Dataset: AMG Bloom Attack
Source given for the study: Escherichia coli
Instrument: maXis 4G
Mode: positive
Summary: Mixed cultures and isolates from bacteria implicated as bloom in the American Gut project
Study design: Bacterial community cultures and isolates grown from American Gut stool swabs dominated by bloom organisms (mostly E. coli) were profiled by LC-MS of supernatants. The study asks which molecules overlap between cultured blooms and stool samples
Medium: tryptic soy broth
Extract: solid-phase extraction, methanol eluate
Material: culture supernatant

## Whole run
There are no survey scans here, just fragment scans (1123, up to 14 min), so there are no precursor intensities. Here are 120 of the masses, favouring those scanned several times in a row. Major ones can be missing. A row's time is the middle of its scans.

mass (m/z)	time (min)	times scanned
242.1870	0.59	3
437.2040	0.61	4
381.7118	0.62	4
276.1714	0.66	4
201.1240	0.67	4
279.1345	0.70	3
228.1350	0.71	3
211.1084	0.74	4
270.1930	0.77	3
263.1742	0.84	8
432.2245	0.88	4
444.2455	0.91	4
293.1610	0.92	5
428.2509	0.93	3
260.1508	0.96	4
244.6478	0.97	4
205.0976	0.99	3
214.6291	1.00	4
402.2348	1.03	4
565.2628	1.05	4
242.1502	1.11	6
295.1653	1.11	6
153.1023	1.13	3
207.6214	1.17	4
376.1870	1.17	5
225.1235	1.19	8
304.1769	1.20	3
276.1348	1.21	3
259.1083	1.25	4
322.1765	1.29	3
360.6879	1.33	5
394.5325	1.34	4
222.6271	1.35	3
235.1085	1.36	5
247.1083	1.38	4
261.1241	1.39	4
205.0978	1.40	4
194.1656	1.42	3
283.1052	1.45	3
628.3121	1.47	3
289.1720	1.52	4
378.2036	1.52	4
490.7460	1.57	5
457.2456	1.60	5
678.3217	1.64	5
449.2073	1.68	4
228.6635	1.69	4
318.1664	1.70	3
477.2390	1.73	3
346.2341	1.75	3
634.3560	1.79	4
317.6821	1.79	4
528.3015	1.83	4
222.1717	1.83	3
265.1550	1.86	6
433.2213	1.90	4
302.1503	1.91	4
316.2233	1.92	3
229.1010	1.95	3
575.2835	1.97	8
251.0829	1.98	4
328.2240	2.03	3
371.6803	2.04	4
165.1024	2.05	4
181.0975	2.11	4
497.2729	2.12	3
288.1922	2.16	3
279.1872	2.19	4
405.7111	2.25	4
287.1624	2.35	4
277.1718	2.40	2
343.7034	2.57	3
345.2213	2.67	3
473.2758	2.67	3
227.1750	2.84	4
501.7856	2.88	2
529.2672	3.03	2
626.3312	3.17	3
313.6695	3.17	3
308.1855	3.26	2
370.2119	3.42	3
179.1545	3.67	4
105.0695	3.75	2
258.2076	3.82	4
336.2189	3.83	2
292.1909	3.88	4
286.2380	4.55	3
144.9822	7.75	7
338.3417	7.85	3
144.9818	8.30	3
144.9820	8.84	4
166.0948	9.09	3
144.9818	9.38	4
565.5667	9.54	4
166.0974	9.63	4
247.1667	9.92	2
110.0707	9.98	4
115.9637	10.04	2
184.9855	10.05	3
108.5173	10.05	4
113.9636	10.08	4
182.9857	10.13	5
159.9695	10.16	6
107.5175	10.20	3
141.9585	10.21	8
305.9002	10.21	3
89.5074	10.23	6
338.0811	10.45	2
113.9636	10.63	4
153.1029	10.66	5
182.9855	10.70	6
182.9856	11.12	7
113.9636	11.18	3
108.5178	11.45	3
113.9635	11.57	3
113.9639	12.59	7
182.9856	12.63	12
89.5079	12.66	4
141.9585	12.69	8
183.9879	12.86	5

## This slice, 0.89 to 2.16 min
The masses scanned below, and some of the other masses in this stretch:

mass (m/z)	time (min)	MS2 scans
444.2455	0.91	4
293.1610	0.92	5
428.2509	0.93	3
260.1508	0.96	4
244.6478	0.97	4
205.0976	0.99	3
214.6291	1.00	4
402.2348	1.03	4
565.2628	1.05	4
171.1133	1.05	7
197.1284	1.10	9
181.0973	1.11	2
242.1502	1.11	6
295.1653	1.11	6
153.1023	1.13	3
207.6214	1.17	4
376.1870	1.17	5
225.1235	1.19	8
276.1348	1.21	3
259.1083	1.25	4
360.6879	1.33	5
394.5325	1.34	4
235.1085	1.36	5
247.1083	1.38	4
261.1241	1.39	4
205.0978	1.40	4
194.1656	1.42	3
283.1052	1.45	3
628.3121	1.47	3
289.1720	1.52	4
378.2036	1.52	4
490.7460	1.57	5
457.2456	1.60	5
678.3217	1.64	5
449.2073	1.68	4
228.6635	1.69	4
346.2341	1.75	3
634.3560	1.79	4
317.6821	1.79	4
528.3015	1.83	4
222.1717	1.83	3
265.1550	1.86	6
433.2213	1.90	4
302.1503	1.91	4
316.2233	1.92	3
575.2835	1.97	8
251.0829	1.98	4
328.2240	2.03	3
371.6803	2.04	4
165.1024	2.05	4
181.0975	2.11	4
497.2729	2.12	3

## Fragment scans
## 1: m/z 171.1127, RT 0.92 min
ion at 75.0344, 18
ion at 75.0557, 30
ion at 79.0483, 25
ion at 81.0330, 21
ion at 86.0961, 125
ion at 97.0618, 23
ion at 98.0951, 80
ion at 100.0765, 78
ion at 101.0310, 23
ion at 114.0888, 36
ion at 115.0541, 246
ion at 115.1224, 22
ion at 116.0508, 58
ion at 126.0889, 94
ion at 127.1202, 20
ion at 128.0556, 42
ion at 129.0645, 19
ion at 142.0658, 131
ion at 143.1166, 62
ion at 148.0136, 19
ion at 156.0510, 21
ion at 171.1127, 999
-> Ion formula C8H15N2O2+; adduct and structure open. A better scan would help confirm this.

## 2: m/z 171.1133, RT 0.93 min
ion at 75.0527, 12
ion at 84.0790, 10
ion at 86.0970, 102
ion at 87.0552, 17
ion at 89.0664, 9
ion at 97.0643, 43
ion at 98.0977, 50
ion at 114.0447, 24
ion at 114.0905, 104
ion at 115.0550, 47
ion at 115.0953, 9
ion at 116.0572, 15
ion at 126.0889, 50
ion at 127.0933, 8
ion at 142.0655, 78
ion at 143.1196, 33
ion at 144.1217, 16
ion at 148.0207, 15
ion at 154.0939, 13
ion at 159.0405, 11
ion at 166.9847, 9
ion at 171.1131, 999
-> Ion C8H15N2O2+, likely [M+H]+ of C8H14N2O2; structure open. Likely class: Carboxylic acids and derivatives. A better scan would help confirm this.
Possible structures for C8H14N2O2 [M+H]+ (probability): 0.18 CCC(C)C1NC(=O)CNC1=O; 0.06 3-(2-methylpropyl)piperazine-2,5-dione, CC(C)CC1NC(=O)CNC1=O; 0.76 none of these
Fragment ions: 171.1131 C8H15N2O2+ (precursor); 114.0905 C6H12NO+ (loss of C2H3NO); 98.0977 C6H12N+ (loss of C2H3NO2); 97.0643 C6H9O+ (loss of C2H6N2O); 87.0552 C3H7N2O+ (loss of C5H8O); 86.0970 C5H12N+ (loss of C3H3NO2)

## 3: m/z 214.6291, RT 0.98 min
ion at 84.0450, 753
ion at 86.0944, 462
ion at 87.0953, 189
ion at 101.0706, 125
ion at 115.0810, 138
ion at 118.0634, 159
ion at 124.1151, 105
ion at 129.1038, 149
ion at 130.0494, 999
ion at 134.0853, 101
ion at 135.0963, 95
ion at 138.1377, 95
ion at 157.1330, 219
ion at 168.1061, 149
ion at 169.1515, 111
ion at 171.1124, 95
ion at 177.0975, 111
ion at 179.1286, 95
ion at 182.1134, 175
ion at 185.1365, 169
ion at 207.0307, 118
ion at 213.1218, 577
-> No confident formula. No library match.

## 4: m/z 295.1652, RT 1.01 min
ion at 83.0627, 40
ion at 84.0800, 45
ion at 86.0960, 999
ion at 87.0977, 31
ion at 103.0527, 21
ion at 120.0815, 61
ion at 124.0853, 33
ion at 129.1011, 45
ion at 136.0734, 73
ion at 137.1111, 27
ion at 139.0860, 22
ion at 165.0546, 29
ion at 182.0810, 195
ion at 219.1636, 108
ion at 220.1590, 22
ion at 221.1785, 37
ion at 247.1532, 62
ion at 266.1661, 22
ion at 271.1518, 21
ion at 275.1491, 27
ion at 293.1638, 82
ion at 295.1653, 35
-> Tentatively H-Leu-Tyr-OH, CC(C)CC(N)C(=O)NC(Cc1ccc(O)cc1)C(=O)O or a related isomer (C15H22N2O4, [M+H]+). Likely class: Carboxylic acids and derivatives.
Fragment ions: 182.0810 C9H12NO3+; 129.1011 C6H13N2O+; 120.0815 C8H10N+; 86.0960 C5H12N+; 84.0800 C5H10N+

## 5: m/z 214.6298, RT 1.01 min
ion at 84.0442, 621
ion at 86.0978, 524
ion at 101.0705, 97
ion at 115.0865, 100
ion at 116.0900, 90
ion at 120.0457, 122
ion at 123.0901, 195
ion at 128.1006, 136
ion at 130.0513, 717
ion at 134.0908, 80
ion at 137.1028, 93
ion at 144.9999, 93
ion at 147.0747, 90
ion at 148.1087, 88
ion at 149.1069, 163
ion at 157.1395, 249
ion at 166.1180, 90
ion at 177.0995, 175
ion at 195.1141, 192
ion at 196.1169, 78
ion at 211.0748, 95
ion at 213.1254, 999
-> No confident formula. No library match.

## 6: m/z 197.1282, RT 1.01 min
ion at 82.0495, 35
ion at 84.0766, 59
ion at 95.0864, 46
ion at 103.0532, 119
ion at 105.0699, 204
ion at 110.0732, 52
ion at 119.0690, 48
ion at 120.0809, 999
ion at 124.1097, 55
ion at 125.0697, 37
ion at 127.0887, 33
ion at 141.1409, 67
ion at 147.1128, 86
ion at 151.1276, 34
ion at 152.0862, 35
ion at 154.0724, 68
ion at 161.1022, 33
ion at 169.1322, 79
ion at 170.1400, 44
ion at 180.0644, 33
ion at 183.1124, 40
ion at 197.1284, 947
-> Ion formula probably C10H17N2O2+.
Fragment ions: 197.1284 C10H17N2O2+ (precursor); 169.1322 C9H17N2O+ (loss of CO); 147.1128 C6H15N2O2+ (loss of C4H2); 120.0809 C8H10N+ (loss of C2H7NO2); 105.0699 C8H9+ (loss of C2H8N2O2); 103.0532 C8H7+; 95.0864 C7H11+

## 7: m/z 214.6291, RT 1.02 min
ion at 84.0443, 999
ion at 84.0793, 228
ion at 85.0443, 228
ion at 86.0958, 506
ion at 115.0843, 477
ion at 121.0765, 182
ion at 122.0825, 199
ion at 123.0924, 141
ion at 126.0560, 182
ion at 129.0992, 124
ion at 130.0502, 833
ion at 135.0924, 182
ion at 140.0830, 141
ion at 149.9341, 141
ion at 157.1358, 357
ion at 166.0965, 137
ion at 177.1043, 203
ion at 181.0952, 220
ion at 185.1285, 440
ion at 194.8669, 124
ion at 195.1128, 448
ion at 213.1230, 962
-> No confident formula. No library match.

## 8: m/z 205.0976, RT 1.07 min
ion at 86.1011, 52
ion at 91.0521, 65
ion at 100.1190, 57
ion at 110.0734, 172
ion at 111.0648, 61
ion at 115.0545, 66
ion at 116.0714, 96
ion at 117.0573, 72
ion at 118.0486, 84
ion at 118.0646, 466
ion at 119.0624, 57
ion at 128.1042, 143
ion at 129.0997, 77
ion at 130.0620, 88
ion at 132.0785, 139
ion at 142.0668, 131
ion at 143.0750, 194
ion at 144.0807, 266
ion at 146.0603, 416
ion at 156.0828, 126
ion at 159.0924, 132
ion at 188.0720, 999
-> Ion C11H13N2O2+, likely [M+H]+ of C11H12N2O2; structure open. Likely class: Indoles and derivatives.
Possible structures for C11H12N2O2 [M+H]+ (probability): 0.26 Tryptophan, NC(Cc1c[nH]c2ccccc12)C(=O)O; 0.03 2-amino-3-(1H-indol-4-yl)propanoic acid, NC(Cc1cccc2[nH]ccc12)C(=O)O; 0.71 none of these
Fragment ions: 188.0720 C11H10NO2+ (loss of NH3); 159.0924 C10H11N2+ (loss of CH2O2); 146.0603 C9H8NO+ (loss of C2H5NO); 144.0807 C10H10N+ (loss of CH3NO2); 142.0668 C10H8N+ (loss of CH5NO2); 118.0646 C8H8N+ (loss of C3H5NO2); 116.0714 C5H10NO2+ (loss of C6H3N); 115.0545 C9H7+ (loss of C2H6N2O2)

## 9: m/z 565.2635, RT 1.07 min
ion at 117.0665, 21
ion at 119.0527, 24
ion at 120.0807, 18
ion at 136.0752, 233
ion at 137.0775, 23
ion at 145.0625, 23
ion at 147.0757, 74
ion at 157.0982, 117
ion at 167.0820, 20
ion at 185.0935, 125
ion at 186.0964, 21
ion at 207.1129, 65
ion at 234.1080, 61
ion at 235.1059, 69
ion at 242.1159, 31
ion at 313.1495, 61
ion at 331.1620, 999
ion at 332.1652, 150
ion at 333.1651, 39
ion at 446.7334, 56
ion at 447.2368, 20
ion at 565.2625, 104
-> Ion C25H37N6O9+, likely [M+H]+ of C25H36N6O9; structure open.
Possible structures for C25H36N6O9 [M+H]+ (probability): 0.10 CC(N)C(=O)NC(Cc1ccc(O)cc1)C(=O)N1CCCC1C(=O)NC(CO)C(=O)NCC(=O)NC(C)C(=O)O (in silico); 0.03 CC(NC(=O)CNC(=O)C(CO)NC(=O)C1CCCN1C(=O)C(C)NC(=O)C(N)Cc1ccc(O)cc1)C(=O)O (in silico); 0.87 none of these
Fragment ions: 565.2625 C25H37N6O9+ (precursor); 234.1080 C8H16N3O5+; 207.1129 C11H15N2O2+; 185.0935 C8H13N2O3+; 157.0982 C7H13N2O2+; 147.0757 C5H11N2O3+; 136.0752 C8H10NO+

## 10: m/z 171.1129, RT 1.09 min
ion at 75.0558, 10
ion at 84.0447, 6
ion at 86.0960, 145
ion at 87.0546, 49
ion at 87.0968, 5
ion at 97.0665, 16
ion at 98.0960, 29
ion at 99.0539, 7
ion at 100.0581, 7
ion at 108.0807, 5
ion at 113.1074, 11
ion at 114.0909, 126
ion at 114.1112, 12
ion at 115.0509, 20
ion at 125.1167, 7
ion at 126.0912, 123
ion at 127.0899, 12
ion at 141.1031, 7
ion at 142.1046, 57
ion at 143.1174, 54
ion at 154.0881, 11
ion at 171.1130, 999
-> Ion formula C8H15N2O2+; adduct and structure open. May be an in-source fragment.
Fragment ions: 171.1130 C8H15N2O2+ (precursor); 143.1174 C7H15N2O+ (loss of CO); 141.1031 C7H13N2O+ (loss of CH2O); 126.0912 C7H12NO+ (loss of CH3NO); 115.0509 C4H7N2O2+ (loss of C4H8); 114.0909 C6H12NO+ (loss of C2H3NO); 113.1074 C6H13N2+ (loss of C2H2O2); 99.0539 C4H7N2O+ (loss of C4H8O); 98.0960 C6H12N+ (loss of C2H3NO2); 87.0546 C3H7N2O+ (loss of C5H8O); 86.0960 C5H12N+ (loss of C3H3NO2); 84.0447 C4H6NO+ (loss of C4H9NO); 75.0558 C2H7N2O+ (loss of C6H8O)

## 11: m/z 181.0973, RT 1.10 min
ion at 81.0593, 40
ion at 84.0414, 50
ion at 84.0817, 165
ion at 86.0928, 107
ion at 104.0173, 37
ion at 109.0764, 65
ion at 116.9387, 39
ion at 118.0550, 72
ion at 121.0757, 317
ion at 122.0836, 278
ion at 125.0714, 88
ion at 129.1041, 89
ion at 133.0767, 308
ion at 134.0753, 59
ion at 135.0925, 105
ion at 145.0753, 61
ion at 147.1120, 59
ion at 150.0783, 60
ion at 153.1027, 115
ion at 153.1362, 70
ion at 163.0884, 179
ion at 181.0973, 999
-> Ion formula C9H13N2O2+; adduct and structure open.
Fragment ions: 181.0973 C9H13N2O2+ (precursor); 153.1027 C8H13N2O+ (loss of CO); 145.0753 C9H9N2+ (loss of 2 H2O); 135.0925 C8H11N2+ (loss of CH2O2); 133.0767 C8H9N2+ (loss of CH4O2); 125.0714 C6H9N2O+ (loss of C3H4O); 121.0757 C7H9N2+ (loss of C2H4O2); 109.0764 C6H9N2+ (loss of C3H4O2); 84.0817 C5H10N+ (loss of C4H3NO2)

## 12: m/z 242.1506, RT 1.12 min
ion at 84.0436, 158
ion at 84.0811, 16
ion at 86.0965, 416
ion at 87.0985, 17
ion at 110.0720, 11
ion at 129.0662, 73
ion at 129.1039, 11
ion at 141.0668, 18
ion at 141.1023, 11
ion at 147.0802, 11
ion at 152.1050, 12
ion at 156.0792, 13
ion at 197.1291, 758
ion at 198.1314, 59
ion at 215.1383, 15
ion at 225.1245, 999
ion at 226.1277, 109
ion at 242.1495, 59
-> Tentatively CC(C)CC1NC(=O)C(CCC(N)=O)NC1=O or a related isomer (C11H19N3O3, [M+H]+). Likely class: Carboxylic acids and derivatives.
Fragment ions: 242.1495 C11H20N3O3+ (precursor); 225.1245 C11H17N2O3+ (loss of NH3); 197.1291 C10H17N2O2+ (loss of CH3NO); 129.0662 C5H9N2O2+; 86.0965 C5H12N+; 84.0436 C4H6NO+

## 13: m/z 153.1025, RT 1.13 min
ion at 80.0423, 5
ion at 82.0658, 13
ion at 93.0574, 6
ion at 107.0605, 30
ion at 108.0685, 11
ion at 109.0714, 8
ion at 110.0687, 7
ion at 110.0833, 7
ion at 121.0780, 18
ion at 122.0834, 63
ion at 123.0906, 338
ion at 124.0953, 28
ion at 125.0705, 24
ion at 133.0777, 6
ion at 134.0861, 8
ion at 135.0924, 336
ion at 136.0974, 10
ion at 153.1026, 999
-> Ion formula C8H13N2O+; adduct and structure open.
Fragment ions: 153.1026 C8H13N2O+ (precursor); 135.0924 C8H11N2+ (loss of H2O); 125.0705 C6H9N2O+ (loss of C2H4); 123.0906 C7H11N2+ (loss of CH2O); 107.0605 C6H7N2+ (loss of C2H6O)

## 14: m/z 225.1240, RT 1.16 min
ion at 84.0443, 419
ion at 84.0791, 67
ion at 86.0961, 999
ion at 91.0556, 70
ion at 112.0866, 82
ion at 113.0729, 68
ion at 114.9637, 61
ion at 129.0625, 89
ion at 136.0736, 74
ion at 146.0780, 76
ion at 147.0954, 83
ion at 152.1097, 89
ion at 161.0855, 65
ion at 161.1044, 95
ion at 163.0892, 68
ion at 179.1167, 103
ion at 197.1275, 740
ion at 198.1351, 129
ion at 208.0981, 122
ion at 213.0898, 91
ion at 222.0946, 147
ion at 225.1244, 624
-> Comes out with scan 12, and together they fit one molecule, C11H19N3O3, as [M+H]+ there and [M+H-NH3]+ here. So this ion is probably C11H17N2O3+.
Possible structures for C11H18N2O4 [M+H-H2O]+ (probability): 0.15 Pyroglutamylleucine, CC(C)CC(NC(=O)C1CCC(=O)N1)C(=O)O; 0.85 none of these
Fragment ions: 225.1244 C11H17N2O3+ (precursor); 208.0981 C11H14NO3+ (loss of NH3); 197.1275 C10H17N2O2+ (loss of CO); 179.1167 C10H15N2O+ (loss of CH2O2); 91.0556 C7H7+; 86.0961 C5H12N+; 84.0443 C4H6NO+

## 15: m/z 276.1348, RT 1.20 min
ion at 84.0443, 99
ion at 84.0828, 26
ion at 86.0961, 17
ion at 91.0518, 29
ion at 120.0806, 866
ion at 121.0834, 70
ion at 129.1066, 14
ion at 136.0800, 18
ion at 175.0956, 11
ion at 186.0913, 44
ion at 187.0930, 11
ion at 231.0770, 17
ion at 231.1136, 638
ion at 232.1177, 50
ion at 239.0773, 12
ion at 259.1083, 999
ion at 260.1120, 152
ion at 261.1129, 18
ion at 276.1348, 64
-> Ion formula C14H18N3O3+; adduct and structure open.
Fragment ions: 276.1348 C14H18N3O3+ (precursor); 259.1083 C14H15N2O3+ (loss of NH3); 231.1136 C13H15N2O2+ (loss of CH3NO); 186.0913 C12H12NO+ (loss of C2H6N2O2); 120.0806 C8H10N+; 84.0443 C4H6NO+

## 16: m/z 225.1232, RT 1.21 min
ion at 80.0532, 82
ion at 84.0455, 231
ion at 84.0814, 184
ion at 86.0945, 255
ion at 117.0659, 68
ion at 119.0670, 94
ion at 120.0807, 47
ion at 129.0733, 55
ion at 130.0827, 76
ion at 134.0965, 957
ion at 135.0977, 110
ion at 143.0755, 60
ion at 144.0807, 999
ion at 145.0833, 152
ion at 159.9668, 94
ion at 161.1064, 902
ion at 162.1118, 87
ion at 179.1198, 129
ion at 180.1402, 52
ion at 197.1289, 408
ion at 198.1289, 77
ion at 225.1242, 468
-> Elutes with scan 12, and the two masses fit one molecule, C11H19N3O3, as [M+H]+ there and [M+H-NH3]+ here. That would make the ion C11H17N2O3+.
Possible structures for C11H18N2O4 [M+H-H2O]+ (probability): 0.17 Pyroglutamylleucine, CC(C)CC(NC(=O)C1CCC(=O)N1)C(=O)O; 0.06 CC(C)CC1NC(=O)C(CCC(=O)O)NC1=O; 0.04 3-(5-butan-2-yl-3,6-dioxopiperazin-2-yl)propanoic acid, CCC(C)C1NC(=O)C(CCC(=O)O)NC1=O; 0.73 none of these
Fragment ions: 225.1242 C11H17N2O3+ (precursor); 197.1289 C10H17N2O2+ (loss of CO); 161.1064 C10H13N2+ (loss of CH2O2 + H2O); 144.0807 C10H10N+; 134.0965 C9H12N+ (loss of C2H5NO3); 120.0807 C8H10N+; 117.0659 C4H9N2O2+; 84.0814 C5H10N+; 84.0455 C4H6NO+

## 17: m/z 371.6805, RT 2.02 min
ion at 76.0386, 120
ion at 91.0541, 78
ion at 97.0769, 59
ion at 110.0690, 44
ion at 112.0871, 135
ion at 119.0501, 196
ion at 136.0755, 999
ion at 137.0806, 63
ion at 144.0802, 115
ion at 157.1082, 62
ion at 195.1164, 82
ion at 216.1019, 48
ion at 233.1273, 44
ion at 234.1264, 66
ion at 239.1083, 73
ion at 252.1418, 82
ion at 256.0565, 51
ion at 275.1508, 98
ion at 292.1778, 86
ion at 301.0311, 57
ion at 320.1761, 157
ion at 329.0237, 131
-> Low-mass fragments fit 97.0769 C5H9N2+, 76.0386 C2H6NO2+. No confident formula. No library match.

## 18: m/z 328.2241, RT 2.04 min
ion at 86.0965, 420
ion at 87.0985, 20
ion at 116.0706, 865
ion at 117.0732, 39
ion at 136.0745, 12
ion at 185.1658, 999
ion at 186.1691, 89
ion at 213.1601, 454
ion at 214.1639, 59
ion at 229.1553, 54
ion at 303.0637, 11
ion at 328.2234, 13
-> Ion C16H30N3O4+, likely [M+H]+ of C16H29N3O4; structure open. Likely class: Carboxylic acids and derivatives.
Possible structures for C16H29N3O4 [M+H]+ (probability): 0.10 Ile-Val-Pro, CCC(C)C(N)C(=O)NC(C(=O)N1CCCC1C(=O)O)C(C)C; 0.08 Val-Ile-Pro, CCC(C)C(NC(=O)C(N)C(C)C)C(=O)N1CCCC1C(=O)O; 0.06 Leu-Val-Pro, CC(C)CC(N)C(=O)NC(C(=O)N1CCCC1C(=O)O)C(C)C; 0.04 Val-Leu-Pro, CC(C)CC(NC(=O)C(N)C(C)C)C(=O)N1CCCC1C(=O)O; 0.72 none of these
Fragment ions: 328.2234 C16H30N3O4+ (precursor); 229.1553 C11H21N2O3+ (loss of C5H9NO); 213.1601 C11H21N2O2+; 185.1658 C10H21N2O+; 116.0706 C5H10NO2+; 86.0965 C5H12N+

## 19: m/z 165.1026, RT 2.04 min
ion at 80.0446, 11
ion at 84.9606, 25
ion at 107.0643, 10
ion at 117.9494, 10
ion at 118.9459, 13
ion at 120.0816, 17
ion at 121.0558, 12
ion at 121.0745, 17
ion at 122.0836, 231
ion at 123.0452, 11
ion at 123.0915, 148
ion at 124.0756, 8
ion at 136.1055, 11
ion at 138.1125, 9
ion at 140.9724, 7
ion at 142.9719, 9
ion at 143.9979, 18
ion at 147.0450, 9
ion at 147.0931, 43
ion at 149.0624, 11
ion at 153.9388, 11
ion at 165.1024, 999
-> Ion C9H13N2O+, likely [M+H]+ of C9H12N2O; structure open. Likely class: Diazines. A better scan would help confirm this.
Fragment ions: 165.1024 C9H13N2O+ (precursor); 147.0931 C9H11N2+ (loss of H2O); 123.0915 C7H11N2+ (loss of C2H2O); 121.0745 C7H9N2+ (loss of C2H4O); 120.0816 C8H10N+ (loss of CH3NO)

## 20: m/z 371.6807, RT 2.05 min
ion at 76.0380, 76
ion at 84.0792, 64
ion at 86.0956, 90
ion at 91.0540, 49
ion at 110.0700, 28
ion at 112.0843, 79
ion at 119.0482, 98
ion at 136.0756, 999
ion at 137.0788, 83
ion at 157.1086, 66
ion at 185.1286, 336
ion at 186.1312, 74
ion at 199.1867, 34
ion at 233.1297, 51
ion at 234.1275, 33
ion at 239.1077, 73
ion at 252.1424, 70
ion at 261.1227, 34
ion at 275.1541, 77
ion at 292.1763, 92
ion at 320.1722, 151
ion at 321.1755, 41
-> Low-mass fragments fit 86.0956 C5H12N+, 84.0792 C5H10N+, 76.0380 C2H6NO2+. No confident formula. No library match.

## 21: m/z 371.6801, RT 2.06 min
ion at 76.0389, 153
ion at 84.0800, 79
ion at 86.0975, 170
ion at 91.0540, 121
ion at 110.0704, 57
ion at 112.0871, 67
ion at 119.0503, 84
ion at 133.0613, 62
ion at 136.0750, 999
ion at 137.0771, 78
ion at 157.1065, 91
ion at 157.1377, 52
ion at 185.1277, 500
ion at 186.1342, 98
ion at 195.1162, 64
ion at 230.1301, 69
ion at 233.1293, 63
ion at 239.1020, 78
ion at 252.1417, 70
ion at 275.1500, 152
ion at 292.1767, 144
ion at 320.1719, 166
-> Low-mass fragments fit 86.0975 C5H12N+, 84.0800 C5H10N+, 76.0389 C2H6NO2+. No confident formula. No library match.

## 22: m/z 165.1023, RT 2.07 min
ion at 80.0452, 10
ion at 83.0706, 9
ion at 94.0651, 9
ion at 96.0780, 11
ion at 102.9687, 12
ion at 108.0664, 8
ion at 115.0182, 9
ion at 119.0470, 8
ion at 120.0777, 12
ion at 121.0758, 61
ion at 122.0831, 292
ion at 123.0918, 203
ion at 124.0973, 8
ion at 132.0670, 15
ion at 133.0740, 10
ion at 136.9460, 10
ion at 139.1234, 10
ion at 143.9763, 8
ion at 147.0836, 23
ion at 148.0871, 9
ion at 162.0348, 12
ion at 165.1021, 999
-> Ion C9H13N2O+, likely [M+H]+ of C9H12N2O; structure open. Likely class: Diazines. A better scan would help confirm this.
Fragment ions: 165.1021 C9H13N2O+ (precursor); 123.0918 C7H11N2+ (loss of C2H2O); 121.0758 C7H9N2+ (loss of C2H4O)

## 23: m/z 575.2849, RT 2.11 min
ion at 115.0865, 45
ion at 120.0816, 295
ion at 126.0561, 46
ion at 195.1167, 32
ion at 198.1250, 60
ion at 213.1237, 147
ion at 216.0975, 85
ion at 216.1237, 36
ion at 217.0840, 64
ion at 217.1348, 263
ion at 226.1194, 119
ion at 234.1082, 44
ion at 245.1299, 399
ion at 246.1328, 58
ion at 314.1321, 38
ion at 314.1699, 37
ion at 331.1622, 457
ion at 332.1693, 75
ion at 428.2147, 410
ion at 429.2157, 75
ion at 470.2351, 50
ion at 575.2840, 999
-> [M+H]+ of C27H38N6O8; probably NC(=O)CCC(NC(=O)C1CCCN1C(=O)C1CCCN1C(=O)C(N)Cc1ccccc1)C(=O)NC(CO)C(=O)O or a near isomer.
Fragment ions: 575.2840 C27H39N6O8+ (precursor); 234.1082 C8H16N3O5+; 226.1194 C10H16N3O3+; 217.1348 C13H17N2O+; 216.0975 C8H14N3O4+; 213.1237 C10H17N2O3+; 195.1167 C15H15+; 126.0561 C6H8NO2+; 120.0816 C8H10N+; 115.0865 C5H11N2O+

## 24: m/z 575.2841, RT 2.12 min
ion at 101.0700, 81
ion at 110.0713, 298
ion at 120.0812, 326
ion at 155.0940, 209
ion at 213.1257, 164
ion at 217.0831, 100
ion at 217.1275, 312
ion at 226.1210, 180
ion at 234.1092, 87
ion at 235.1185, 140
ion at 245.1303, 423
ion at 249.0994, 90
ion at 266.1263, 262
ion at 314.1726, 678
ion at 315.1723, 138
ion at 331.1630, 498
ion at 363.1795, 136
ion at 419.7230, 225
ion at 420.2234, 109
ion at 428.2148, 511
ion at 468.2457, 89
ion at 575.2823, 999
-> [M+H]+ of C27H38N6O8; probably NC(=O)CCC(NC(=O)C1CCCN1C(=O)C1CCCN1C(=O)C(N)Cc1ccccc1)C(=O)NC(CO)C(=O)O or a near isomer. Likely class: Polypeptides.
Fragment ions: 575.2823 C27H39N6O8+ (precursor); 420.2234 C20H30N5O5+; 234.1092 C8H16N3O5+; 217.1275 C8H17N4O3+; 120.0812 C8H10N+; 110.0713 C5H8N3+; 101.0700 C4H9N2O+

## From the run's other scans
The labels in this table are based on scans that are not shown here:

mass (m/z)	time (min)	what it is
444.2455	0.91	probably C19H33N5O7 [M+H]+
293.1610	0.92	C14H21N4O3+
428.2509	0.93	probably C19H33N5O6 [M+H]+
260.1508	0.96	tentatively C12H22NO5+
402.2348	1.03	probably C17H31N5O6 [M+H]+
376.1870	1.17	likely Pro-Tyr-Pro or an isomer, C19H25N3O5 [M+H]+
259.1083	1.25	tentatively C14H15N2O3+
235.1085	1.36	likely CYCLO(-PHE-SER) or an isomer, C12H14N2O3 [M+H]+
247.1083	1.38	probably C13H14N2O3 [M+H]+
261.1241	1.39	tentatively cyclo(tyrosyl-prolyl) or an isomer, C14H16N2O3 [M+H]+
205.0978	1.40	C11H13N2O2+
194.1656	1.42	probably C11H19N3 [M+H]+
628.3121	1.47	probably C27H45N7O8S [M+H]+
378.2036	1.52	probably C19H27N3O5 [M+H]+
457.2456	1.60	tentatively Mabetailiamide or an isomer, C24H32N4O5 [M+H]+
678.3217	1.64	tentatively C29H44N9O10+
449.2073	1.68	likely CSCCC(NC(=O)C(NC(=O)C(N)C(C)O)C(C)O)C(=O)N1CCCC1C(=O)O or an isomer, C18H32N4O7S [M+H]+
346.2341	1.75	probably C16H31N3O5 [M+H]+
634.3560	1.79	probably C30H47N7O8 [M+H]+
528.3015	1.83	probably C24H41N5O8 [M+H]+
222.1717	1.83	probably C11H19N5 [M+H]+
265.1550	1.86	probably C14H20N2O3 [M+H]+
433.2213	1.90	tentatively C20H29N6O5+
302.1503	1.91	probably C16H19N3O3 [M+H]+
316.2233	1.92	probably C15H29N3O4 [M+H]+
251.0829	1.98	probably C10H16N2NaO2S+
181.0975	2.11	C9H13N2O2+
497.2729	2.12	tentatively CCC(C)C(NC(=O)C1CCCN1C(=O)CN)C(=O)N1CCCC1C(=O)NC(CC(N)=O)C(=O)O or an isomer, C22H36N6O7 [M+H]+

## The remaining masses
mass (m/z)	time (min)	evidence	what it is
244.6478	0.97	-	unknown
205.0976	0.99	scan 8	probably C11H12N2O2 [M+H]+
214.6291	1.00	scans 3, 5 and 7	unknown
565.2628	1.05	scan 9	probably C25H36N6O9 [M+H]+
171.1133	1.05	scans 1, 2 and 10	probably C8H14N2O2 [M+H]+
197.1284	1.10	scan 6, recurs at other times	tentatively C10H17N2O2+ (perhaps background, or a peak's tail)
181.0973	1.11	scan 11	C9H13N2O2+
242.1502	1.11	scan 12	tentatively CC(C)CC1NC(=O)C(CCC(N)=O)NC1=O or an isomer, C11H19N3O3 [M+H]+
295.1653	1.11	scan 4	tentatively H-Leu-Tyr-OH or an isomer, C15H22N2O4 [M+H]+
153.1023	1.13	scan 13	C8H13N2O+
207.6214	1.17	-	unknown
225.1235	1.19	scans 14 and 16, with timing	probably [M+H-NH3]+ of the molecule that gives 242.1502 (tentatively CC(C)CC1NC(=O)C(CCC(N)=O)NC1=O or an isomer)
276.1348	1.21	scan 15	C14H18N3O3+
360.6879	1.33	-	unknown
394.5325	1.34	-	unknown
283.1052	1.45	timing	probably [M+Na]+ of the molecule that gives 261.1241 (tentatively cyclo(tyrosyl-prolyl) or an isomer)
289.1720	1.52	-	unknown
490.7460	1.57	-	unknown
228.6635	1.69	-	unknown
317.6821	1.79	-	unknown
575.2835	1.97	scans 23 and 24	likely NC(=O)CCC(NC(=O)C1CCCN1C(=O)C1CCCN1C(=O)C(N)Cc1ccccc1)C(=O)NC(CO)C(=O)O or an isomer, C27H38N6O8 [M+H]+
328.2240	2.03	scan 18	probably C16H29N3O4 [M+H]+
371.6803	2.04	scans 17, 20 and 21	unknown
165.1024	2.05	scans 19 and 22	probably C9H12N2O [M+H]+

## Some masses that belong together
- At 1.11 min, 2 masses probably come from one molecule, tentatively CC(C)CC1NC(=O)C(CCC(N)=O)NC1=O or an isomer (C11H19N3O3): 242.1502 [M+H]+ and 225.1235 [M+H-NH3]+.
- At 1.39 min, 2 masses probably come from one molecule, tentatively cyclo(tyrosyl-prolyl) or an isomer (C14H16N2O3): 261.1241 [M+H]+ and 283.1052 [M+Na]+.